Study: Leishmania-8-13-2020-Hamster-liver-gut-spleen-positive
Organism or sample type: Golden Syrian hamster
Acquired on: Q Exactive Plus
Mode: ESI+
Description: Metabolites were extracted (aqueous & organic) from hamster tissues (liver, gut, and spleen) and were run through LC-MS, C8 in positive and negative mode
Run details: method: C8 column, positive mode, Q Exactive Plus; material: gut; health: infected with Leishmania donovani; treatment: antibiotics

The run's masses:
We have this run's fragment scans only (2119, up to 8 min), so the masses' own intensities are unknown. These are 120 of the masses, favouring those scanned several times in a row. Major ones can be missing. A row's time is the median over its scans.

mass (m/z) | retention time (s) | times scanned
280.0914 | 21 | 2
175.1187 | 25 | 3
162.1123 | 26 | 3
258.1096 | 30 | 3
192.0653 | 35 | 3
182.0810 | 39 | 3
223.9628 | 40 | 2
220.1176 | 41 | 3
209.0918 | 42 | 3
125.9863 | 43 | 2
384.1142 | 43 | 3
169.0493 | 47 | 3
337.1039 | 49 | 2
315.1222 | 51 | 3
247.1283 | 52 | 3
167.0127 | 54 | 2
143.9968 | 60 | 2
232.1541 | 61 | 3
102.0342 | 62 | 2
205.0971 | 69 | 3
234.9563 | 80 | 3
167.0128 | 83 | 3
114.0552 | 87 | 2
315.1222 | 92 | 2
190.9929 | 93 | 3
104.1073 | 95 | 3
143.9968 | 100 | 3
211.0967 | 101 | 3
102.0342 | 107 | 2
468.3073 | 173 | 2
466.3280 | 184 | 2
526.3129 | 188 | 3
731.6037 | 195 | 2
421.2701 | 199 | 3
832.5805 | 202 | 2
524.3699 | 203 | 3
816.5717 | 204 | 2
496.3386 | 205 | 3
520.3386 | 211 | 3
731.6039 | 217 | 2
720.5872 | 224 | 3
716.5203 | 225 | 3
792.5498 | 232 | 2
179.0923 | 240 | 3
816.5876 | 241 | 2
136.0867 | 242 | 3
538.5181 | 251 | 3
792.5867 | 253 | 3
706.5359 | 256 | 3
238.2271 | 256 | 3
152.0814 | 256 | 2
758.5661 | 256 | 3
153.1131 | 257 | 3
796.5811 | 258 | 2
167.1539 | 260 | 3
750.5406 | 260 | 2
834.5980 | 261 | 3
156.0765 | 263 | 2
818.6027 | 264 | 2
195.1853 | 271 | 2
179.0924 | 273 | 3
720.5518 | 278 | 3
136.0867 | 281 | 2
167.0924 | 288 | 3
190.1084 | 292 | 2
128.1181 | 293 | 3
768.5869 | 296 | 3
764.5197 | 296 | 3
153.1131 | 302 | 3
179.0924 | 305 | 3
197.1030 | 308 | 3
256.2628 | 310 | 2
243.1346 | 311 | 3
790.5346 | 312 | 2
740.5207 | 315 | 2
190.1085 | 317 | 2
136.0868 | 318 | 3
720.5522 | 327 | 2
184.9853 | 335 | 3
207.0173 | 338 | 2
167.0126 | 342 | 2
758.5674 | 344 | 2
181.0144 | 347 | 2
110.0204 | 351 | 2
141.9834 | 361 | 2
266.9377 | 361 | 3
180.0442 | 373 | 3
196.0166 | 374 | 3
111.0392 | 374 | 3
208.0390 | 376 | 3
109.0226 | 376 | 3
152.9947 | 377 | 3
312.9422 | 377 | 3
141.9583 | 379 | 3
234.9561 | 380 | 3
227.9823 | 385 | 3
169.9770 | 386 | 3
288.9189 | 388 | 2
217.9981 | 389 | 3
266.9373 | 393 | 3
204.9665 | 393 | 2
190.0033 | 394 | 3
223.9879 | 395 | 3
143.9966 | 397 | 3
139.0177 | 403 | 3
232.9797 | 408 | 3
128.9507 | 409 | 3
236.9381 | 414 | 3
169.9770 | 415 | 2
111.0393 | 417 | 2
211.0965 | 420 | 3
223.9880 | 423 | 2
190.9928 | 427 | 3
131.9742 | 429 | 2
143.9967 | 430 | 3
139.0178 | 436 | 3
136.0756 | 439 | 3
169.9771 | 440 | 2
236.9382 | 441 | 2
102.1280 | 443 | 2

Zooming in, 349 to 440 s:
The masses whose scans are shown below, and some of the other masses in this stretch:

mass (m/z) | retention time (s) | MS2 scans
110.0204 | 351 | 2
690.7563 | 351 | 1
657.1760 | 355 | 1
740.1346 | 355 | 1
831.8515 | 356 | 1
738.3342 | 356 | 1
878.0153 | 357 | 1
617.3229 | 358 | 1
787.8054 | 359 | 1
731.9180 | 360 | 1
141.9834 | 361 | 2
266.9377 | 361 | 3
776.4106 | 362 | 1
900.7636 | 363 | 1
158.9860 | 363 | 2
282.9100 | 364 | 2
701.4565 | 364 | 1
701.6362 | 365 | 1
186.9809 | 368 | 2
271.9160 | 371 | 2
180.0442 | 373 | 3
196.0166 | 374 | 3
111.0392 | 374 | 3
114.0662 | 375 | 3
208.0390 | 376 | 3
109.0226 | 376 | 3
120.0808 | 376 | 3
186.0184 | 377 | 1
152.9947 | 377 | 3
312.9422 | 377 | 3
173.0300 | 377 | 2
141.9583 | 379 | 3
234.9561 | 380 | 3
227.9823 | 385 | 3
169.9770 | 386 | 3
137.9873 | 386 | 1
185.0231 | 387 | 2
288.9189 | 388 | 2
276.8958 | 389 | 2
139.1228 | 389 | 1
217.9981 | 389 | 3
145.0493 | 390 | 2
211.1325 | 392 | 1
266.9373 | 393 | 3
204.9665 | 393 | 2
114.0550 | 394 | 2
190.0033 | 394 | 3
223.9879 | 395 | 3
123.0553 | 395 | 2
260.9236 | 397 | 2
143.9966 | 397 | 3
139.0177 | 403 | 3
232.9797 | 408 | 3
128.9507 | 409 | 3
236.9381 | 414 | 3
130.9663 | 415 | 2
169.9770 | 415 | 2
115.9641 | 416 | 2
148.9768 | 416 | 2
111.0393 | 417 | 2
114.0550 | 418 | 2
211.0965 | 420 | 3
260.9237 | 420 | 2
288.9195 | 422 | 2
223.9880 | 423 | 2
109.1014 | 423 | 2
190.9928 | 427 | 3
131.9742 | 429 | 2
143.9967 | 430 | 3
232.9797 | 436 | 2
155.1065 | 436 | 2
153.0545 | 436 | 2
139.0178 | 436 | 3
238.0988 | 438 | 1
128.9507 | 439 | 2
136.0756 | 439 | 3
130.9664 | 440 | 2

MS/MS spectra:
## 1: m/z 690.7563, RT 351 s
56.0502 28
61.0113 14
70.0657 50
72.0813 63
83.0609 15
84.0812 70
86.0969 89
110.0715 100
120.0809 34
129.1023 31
Fragments with one fitting formula: 120.0809 C8H10N+, 110.0715 C5H8N3+, 86.0969 C5H12N+, 84.0812 C5H10N+, 83.0609 C4H7N2+, 72.0813 C4H10N+, 70.0657 C4H8N+, 56.0502 C3H6N+. Often a marker: 120.0809 (phenylalanine immonium), 110.0715 (histidine immonium), 86.0969 (leucine or isoleucine immonium); isomers are possible. Ranked ion formulas (unconfirmed): C46H96N3+ 0.10. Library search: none.

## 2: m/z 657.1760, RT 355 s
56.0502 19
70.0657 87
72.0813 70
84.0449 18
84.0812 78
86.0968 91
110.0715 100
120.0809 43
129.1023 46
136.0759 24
Fragments with one fitting formula: 120.0809 C8H10N+, 110.0715 C5H8N3+, 86.0968 C5H12N+, 84.0812 C5H10N+, 84.0449 C4H6NO+, 72.0813 C4H10N+, 70.0657 C4H8N+, 56.0502 C3H6N+. Often a marker: 120.0809 (phenylalanine immonium), 110.0715 (histidine immonium), 86.0968 (leucine or isoleucine immonium); isomers are possible. Formula: undetermined. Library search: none.

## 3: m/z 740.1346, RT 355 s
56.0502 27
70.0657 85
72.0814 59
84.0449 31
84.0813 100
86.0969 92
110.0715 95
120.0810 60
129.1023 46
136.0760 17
Fragments with one fitting formula: 120.0810 C8H10N+, 86.0969 C5H12N+, 84.0813 C5H10N+, 84.0449 C4H6NO+, 72.0814 C4H10N+, 70.0657 C4H8N+, 56.0502 C3H6N+. Often a marker: 120.0810 (phenylalanine immonium), 86.0969 (leucine or isoleucine immonium), 84.0813 (lysine or pipecolate immonium); isomers are possible. Formula: undetermined. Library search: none.

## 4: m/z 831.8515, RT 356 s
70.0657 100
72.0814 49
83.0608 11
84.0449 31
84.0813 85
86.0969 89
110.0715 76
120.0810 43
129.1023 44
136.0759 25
Fragments with one fitting formula: 120.0810 C8H10N+, 110.0715 C5H8N3+, 86.0969 C5H12N+, 84.0813 C5H10N+, 84.0449 C4H6NO+, 83.0608 C4H7N2+, 72.0814 C4H10N+, 70.0657 C4H8N+. Often a marker: 120.0810 (phenylalanine immonium), 110.0715 (histidine immonium), 86.0969 (leucine or isoleucine immonium); isomers are possible. Formula: undetermined. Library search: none.

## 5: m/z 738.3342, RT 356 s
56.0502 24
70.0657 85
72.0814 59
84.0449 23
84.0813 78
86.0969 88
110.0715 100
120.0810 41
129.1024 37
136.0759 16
Fragments with one fitting formula: 120.0810 C8H10N+, 110.0715 C5H8N3+, 86.0969 C5H12N+, 84.0813 C5H10N+, 84.0449 C4H6NO+, 72.0814 C4H10N+, 70.0657 C4H8N+, 56.0502 C3H6N+. Often a marker: 120.0810 (phenylalanine immonium), 110.0715 (histidine immonium), 86.0969 (leucine or isoleucine immonium); isomers are possible. Formula: undetermined. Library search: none.

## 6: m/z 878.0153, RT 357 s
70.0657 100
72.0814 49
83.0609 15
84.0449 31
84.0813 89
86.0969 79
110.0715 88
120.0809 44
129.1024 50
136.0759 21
Fragments with one fitting formula: 120.0809 C8H10N+, 86.0969 C5H12N+, 84.0813 C5H10N+, 84.0449 C4H6NO+, 83.0609 C4H7N2+, 72.0814 C4H10N+, 70.0657 C4H8N+. Often a marker: 120.0809 (phenylalanine immonium), 86.0969 (leucine or isoleucine immonium), 84.0813 (lysine or pipecolate immonium); isomers are possible. Formula: undetermined. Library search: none.

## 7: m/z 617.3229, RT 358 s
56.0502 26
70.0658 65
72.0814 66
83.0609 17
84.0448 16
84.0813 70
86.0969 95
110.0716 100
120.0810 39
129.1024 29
Fragments with one fitting formula: 120.0810 C8H10N+, 86.0969 C5H12N+, 84.0813 C5H10N+, 84.0448 C4H6NO+, 83.0609 C4H7N2+, 72.0814 C4H10N+, 70.0658 C4H8N+, 56.0502 C3H6N+. Often a marker: 120.0810 (phenylalanine immonium), 86.0969 (leucine or isoleucine immonium), 84.0813 (lysine or pipecolate immonium); isomers are possible. Ranked ion formulas (unconfirmed): C24H49N4O14+ 0.08. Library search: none.

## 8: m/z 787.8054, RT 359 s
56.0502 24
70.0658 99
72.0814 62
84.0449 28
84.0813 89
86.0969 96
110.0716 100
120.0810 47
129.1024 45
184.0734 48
Fragments with one fitting formula: 120.0810 C8H10N+, 86.0969 C5H12N+, 84.0813 C5H10N+, 84.0449 C4H6NO+, 72.0814 C4H10N+, 70.0658 C4H8N+, 56.0502 C3H6N+. Often a marker: 120.0810 (phenylalanine immonium), 84.0813 (lysine or pipecolate immonium), 84.0449 (glutamate or glutamine fragment); isomers are possible. Formula: undetermined. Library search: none.

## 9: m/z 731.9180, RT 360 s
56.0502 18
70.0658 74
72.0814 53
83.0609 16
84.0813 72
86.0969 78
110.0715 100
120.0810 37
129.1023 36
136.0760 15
Fragments with one fitting formula: 120.0810 C8H10N+, 86.0969 C5H12N+, 84.0813 C5H10N+, 83.0609 C4H7N2+, 72.0814 C4H10N+, 70.0658 C4H8N+, 56.0502 C3H6N+. Often a marker: 120.0810 (phenylalanine immonium), 84.0813 (lysine or pipecolate immonium), 70.0658 (proline immonium); isomers are possible. Formula: undetermined. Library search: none.

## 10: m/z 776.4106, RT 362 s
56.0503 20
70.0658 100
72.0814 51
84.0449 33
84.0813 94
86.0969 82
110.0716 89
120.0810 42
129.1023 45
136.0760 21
Fragments with one fitting formula: 120.0810 C8H10N+, 86.0969 C5H12N+, 84.0813 C5H10N+, 84.0449 C4H6NO+, 72.0814 C4H10N+, 70.0658 C4H8N+, 56.0503 C3H6N+. Often a marker: 120.0810 (phenylalanine immonium), 86.0969 (leucine or isoleucine immonium), 84.0813 (lysine or pipecolate immonium); isomers are possible. Formula: undetermined. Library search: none.

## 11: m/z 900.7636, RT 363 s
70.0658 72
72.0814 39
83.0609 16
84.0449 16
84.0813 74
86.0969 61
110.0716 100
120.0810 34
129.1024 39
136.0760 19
Fragments with one fitting formula: 120.0810 C8H10N+, 86.0969 C5H12N+, 84.0813 C5H10N+, 84.0449 C4H6NO+, 83.0609 C4H7N2+, 72.0814 C4H10N+, 70.0658 C4H8N+. Often a marker: 120.0810 (phenylalanine immonium), 86.0969 (leucine or isoleucine immonium), 84.0813 (lysine or pipecolate immonium); isomers are possible. Formula: undetermined. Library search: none.

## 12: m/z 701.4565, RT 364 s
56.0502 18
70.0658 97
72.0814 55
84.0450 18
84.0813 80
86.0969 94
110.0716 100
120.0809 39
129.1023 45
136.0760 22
Fragments with one fitting formula: 120.0809 C8H10N+, 86.0969 C5H12N+, 84.0813 C5H10N+, 84.0450 C4H6NO+, 72.0814 C4H10N+, 70.0658 C4H8N+, 56.0502 C3H6N+. Often a marker: 120.0809 (phenylalanine immonium), 86.0969 (leucine or isoleucine immonium), 84.0813 (lysine or pipecolate immonium); isomers are possible. Ranked ion formulas (unconfirmed): C43H59F2N4O2+ 0.16. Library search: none.

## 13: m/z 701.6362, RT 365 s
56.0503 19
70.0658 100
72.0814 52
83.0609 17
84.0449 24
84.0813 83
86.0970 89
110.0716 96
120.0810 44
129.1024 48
Fragments with one fitting formula: 120.0810 C8H10N+, 86.0970 C5H12N+, 84.0813 C5H10N+, 84.0449 C4H6NO+, 83.0609 C4H7N2+, 72.0814 C4H10N+, 70.0658 C4H8N+, 56.0503 C3H6N+. Often a marker: 120.0810 (phenylalanine immonium), 86.0970 (leucine or isoleucine immonium), 84.0813 (lysine or pipecolate immonium); isomers are possible. Formula: undetermined. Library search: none.

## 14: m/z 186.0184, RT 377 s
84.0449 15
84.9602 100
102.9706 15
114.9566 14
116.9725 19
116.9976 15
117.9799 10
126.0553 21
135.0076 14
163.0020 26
Formula: undetermined. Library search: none.

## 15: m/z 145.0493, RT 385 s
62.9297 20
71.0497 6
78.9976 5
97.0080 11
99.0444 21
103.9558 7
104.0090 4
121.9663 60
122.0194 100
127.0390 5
Composition C6H9O4+; not identified further. Much of the strong signal is not assigned to this ion.

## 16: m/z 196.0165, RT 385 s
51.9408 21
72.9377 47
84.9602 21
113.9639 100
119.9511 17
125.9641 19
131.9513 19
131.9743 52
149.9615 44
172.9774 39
Likely inorganic or metal-containing ion.

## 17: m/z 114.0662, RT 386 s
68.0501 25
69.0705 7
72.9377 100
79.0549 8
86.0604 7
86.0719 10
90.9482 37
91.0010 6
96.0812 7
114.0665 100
Tentative composition C4H8N3O+.

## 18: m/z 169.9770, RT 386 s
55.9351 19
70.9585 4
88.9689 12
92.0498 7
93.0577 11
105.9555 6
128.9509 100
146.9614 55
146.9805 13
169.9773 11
Likely inorganic or metal-containing ion.

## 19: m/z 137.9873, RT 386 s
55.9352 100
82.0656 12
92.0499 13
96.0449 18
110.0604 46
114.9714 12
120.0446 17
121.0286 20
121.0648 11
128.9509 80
Likely inorganic or metal-containing ion.

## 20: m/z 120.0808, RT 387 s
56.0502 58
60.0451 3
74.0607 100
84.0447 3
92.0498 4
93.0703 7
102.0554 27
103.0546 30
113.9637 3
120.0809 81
Composition C8H10N+; not identified further. A better scan would help confirm this.

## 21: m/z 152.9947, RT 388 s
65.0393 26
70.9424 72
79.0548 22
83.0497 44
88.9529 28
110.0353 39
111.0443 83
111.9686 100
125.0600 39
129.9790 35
Tentative composition C5H6KO3+. Another ion of the same compound would help confirm this. Much of the strong signal is not assigned to this ion.

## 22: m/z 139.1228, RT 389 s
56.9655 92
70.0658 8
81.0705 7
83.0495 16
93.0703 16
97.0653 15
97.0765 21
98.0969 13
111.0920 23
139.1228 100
Tentative composition C8H15N2+. The call may need more than this one scan.

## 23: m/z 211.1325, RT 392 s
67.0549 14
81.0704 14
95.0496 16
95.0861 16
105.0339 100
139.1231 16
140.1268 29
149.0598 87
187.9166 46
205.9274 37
Ion C12H19O3+, likely [M+H]+ of C12H18O3; structure open.
Peaks:
  67.0549: C5H7+
  81.0704: C6H9+
  95.0496: C6H7O+
  95.0861: C7H11+
  105.0339: C7H5O+
  149.0598: C9H9O2+

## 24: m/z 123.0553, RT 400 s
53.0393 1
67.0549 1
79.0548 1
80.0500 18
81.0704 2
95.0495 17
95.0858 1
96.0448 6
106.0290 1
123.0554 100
[M+H]+ of C6H6N2O; a weak lead is Nicotinamide, NC(=O)c1cccnc1 or something close to it.
Chance of each structure for C6H6N2O [M+H]+:
  Nicotinamide, NC(=O)c1cccnc1: 0.42
  other: 0.58
Peaks:
  53.0393: C4H5+ loss of C2H2N2O
  67.0549: C5H7+ loss of CN2O
  80.0500: C5H6N+ loss of HNCO
  96.0448: C5H6NO+ loss of HCN
  106.0290: C6H4NO+ loss of NH3
  123.0554: precursor

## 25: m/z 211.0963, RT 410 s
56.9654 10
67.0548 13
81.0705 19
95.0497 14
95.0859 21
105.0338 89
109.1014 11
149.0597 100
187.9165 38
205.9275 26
Ion C11H15O4+, likely [M+H]+ of C11H14O4; structure open.
Chance of each structure for C11H14O4 [M+H]+:
  2-(2-Hydroxyethoxy)ethyl benzoate, O=C(OCCOCCO)c1ccccc1: 0.45
  other: 0.55
Peaks:
  67.0548: C5H7+
  81.0705: C6H9+
  95.0497: C6H7O+
  95.0859: C7H11+
  105.0338: C7H5O+
  109.1014: C8H13+
  149.0597: C9H9O2+ loss of C2H6O2

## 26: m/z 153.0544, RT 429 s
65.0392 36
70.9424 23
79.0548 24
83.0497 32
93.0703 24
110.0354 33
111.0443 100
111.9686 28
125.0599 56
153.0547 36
Composition C8H9O3+; not identified further.
Peaks:
  65.0392: C5H5+ loss of C3H4O3
  79.0548: C6H7+ loss of C2H2O3
  83.0497: C5H7O+ loss of C3H2O2
  111.0443: C6H7O2+ loss of C2H2O
  125.0599: C7H9O2+ loss of CO
  153.0547: precursor

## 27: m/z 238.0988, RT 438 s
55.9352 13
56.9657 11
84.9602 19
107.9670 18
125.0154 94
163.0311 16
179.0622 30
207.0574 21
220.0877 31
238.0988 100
Composition C13H17ClNO+; not identified further.
Peaks:
  125.0154: C7H6Cl+
  163.0311: C10H8Cl+ loss of C3H9NO
  179.0622: C11H12Cl+ loss of C2H5NO
  207.0574: C12H12ClO+ loss of CH5N
  238.0988: precursor

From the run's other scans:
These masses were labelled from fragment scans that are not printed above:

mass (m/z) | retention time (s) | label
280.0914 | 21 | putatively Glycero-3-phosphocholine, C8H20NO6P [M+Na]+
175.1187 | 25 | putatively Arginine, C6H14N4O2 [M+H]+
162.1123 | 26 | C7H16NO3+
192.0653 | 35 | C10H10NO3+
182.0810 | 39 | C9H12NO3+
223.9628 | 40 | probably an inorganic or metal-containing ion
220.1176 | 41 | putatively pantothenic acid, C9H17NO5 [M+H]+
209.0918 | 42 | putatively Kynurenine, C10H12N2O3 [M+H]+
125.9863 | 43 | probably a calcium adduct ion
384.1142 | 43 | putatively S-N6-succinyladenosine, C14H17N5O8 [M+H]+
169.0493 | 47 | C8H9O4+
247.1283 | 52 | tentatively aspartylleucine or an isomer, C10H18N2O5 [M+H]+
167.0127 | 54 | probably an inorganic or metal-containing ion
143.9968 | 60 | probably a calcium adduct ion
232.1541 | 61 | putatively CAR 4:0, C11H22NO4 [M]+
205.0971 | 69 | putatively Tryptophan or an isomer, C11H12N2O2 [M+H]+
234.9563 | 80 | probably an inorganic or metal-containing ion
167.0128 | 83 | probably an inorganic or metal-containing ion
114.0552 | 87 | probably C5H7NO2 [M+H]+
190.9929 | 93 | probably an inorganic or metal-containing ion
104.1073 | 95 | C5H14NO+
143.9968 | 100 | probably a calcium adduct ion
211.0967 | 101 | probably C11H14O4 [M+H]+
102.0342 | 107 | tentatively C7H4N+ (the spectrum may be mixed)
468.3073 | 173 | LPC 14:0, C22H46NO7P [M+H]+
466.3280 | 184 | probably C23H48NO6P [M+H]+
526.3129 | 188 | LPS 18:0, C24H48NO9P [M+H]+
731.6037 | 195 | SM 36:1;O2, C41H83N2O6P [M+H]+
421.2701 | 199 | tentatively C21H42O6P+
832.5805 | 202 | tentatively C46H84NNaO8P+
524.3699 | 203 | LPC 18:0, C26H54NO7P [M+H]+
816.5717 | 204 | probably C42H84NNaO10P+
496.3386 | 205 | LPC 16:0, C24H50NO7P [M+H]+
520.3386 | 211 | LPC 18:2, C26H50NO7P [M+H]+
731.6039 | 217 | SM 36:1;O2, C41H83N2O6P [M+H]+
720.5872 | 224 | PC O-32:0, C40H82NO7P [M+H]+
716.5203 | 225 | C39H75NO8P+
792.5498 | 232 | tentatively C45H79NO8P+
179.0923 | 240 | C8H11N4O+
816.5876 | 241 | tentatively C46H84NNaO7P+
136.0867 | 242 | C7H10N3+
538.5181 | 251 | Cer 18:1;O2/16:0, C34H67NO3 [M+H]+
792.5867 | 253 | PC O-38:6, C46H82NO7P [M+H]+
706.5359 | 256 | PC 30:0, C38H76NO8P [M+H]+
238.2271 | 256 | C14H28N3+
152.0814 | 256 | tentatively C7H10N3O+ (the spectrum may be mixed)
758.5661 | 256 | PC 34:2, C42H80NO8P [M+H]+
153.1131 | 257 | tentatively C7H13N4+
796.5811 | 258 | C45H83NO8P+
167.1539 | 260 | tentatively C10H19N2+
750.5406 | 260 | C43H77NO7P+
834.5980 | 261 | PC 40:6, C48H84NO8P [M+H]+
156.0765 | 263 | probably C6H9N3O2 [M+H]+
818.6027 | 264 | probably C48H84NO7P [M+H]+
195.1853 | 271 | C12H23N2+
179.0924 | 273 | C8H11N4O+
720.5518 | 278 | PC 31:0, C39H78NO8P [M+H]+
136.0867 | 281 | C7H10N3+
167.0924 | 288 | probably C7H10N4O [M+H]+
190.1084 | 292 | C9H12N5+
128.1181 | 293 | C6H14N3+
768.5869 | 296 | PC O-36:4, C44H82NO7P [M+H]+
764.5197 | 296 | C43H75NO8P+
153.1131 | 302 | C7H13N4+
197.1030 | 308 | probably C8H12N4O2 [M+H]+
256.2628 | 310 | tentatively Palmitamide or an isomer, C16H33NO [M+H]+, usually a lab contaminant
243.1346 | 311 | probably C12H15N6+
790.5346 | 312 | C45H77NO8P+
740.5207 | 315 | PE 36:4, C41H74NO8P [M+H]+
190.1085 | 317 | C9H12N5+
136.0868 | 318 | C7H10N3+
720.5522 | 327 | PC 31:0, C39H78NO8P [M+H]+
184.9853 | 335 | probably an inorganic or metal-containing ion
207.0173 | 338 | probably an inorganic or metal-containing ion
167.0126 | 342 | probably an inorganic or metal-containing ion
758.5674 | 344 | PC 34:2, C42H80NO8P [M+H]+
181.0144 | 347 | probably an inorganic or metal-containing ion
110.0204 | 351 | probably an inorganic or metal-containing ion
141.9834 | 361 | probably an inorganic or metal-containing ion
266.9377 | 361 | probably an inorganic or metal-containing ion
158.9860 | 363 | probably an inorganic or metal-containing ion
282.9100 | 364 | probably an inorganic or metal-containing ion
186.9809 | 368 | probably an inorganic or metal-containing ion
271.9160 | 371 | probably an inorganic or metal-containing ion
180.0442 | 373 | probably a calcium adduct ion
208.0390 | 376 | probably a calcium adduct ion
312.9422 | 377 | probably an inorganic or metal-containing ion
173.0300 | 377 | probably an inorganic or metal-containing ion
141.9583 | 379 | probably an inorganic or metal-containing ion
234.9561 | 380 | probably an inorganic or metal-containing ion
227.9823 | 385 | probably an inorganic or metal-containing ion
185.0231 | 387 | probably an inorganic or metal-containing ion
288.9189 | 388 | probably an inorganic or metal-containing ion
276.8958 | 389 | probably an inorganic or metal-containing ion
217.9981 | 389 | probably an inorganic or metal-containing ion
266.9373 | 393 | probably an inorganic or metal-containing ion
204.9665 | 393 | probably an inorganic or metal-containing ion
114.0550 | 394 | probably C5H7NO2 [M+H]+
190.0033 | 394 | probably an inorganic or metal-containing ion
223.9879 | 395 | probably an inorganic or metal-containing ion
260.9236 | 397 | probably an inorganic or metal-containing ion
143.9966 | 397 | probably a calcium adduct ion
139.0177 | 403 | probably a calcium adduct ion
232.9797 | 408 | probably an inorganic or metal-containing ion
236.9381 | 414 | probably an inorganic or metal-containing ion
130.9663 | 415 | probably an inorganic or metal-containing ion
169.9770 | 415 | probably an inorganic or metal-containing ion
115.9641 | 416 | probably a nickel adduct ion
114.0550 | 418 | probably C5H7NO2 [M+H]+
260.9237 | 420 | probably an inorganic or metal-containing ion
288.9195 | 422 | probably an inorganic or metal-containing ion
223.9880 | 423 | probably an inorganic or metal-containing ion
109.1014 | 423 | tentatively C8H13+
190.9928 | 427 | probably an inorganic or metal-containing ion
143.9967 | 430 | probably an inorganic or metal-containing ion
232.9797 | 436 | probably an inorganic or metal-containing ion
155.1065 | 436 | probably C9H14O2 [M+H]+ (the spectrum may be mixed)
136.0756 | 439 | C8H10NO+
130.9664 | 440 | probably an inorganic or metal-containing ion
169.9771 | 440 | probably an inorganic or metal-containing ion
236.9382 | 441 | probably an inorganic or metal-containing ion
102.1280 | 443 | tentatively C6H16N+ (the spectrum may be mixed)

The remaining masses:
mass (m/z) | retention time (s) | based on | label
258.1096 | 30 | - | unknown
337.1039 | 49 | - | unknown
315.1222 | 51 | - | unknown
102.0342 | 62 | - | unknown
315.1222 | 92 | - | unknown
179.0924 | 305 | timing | probably [M+H-H2O]+ of the molecule that gives 197.1030 (C8H12N4O2)
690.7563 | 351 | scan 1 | unknown
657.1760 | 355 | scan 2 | unknown
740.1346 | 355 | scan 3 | unknown
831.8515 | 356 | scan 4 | unknown
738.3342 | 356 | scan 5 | unknown
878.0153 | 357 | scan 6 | unknown
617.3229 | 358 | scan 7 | unknown
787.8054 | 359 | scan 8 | unknown
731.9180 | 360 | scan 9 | unknown
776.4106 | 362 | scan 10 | unknown
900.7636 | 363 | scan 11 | unknown
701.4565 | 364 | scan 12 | unknown
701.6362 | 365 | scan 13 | unknown
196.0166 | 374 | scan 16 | probably an inorganic or metal-containing ion
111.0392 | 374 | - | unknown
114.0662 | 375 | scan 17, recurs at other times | tentatively C4H8N3O+ (perhaps background, or a peak's tail)
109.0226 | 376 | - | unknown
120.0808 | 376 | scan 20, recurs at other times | probably C8H10N+ (perhaps background, or a peak's tail)
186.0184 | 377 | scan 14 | unknown
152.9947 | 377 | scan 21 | tentatively C5H6KO3+ (the spectrum may be mixed)
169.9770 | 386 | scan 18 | probably an inorganic or metal-containing ion
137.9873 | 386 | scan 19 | probably an inorganic or metal-containing ion
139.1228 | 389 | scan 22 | tentatively C8H15N2+
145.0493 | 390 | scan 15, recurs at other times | probably C6H9O4+ (the spectrum may be mixed) (perhaps background, or a peak's tail)
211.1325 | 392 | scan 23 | probably C12H18O3 [M+H]+
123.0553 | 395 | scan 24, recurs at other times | tentatively Nicotinamide or an isomer, C6H6N2O [M+H]+ (perhaps background, or a peak's tail)
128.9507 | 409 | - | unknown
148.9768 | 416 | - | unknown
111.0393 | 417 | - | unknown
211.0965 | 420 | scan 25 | probably C11H14O4 [M+H]+
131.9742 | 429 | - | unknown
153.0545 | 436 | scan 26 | C8H9O3+
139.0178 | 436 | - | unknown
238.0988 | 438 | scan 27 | C13H17ClNO+
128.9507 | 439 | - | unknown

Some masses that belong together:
- At 308 s, 2 masses probably come from one molecule, C8H12N4O2: 197.1030 [M+H]+ and 179.0924 [M+H-H2O]+.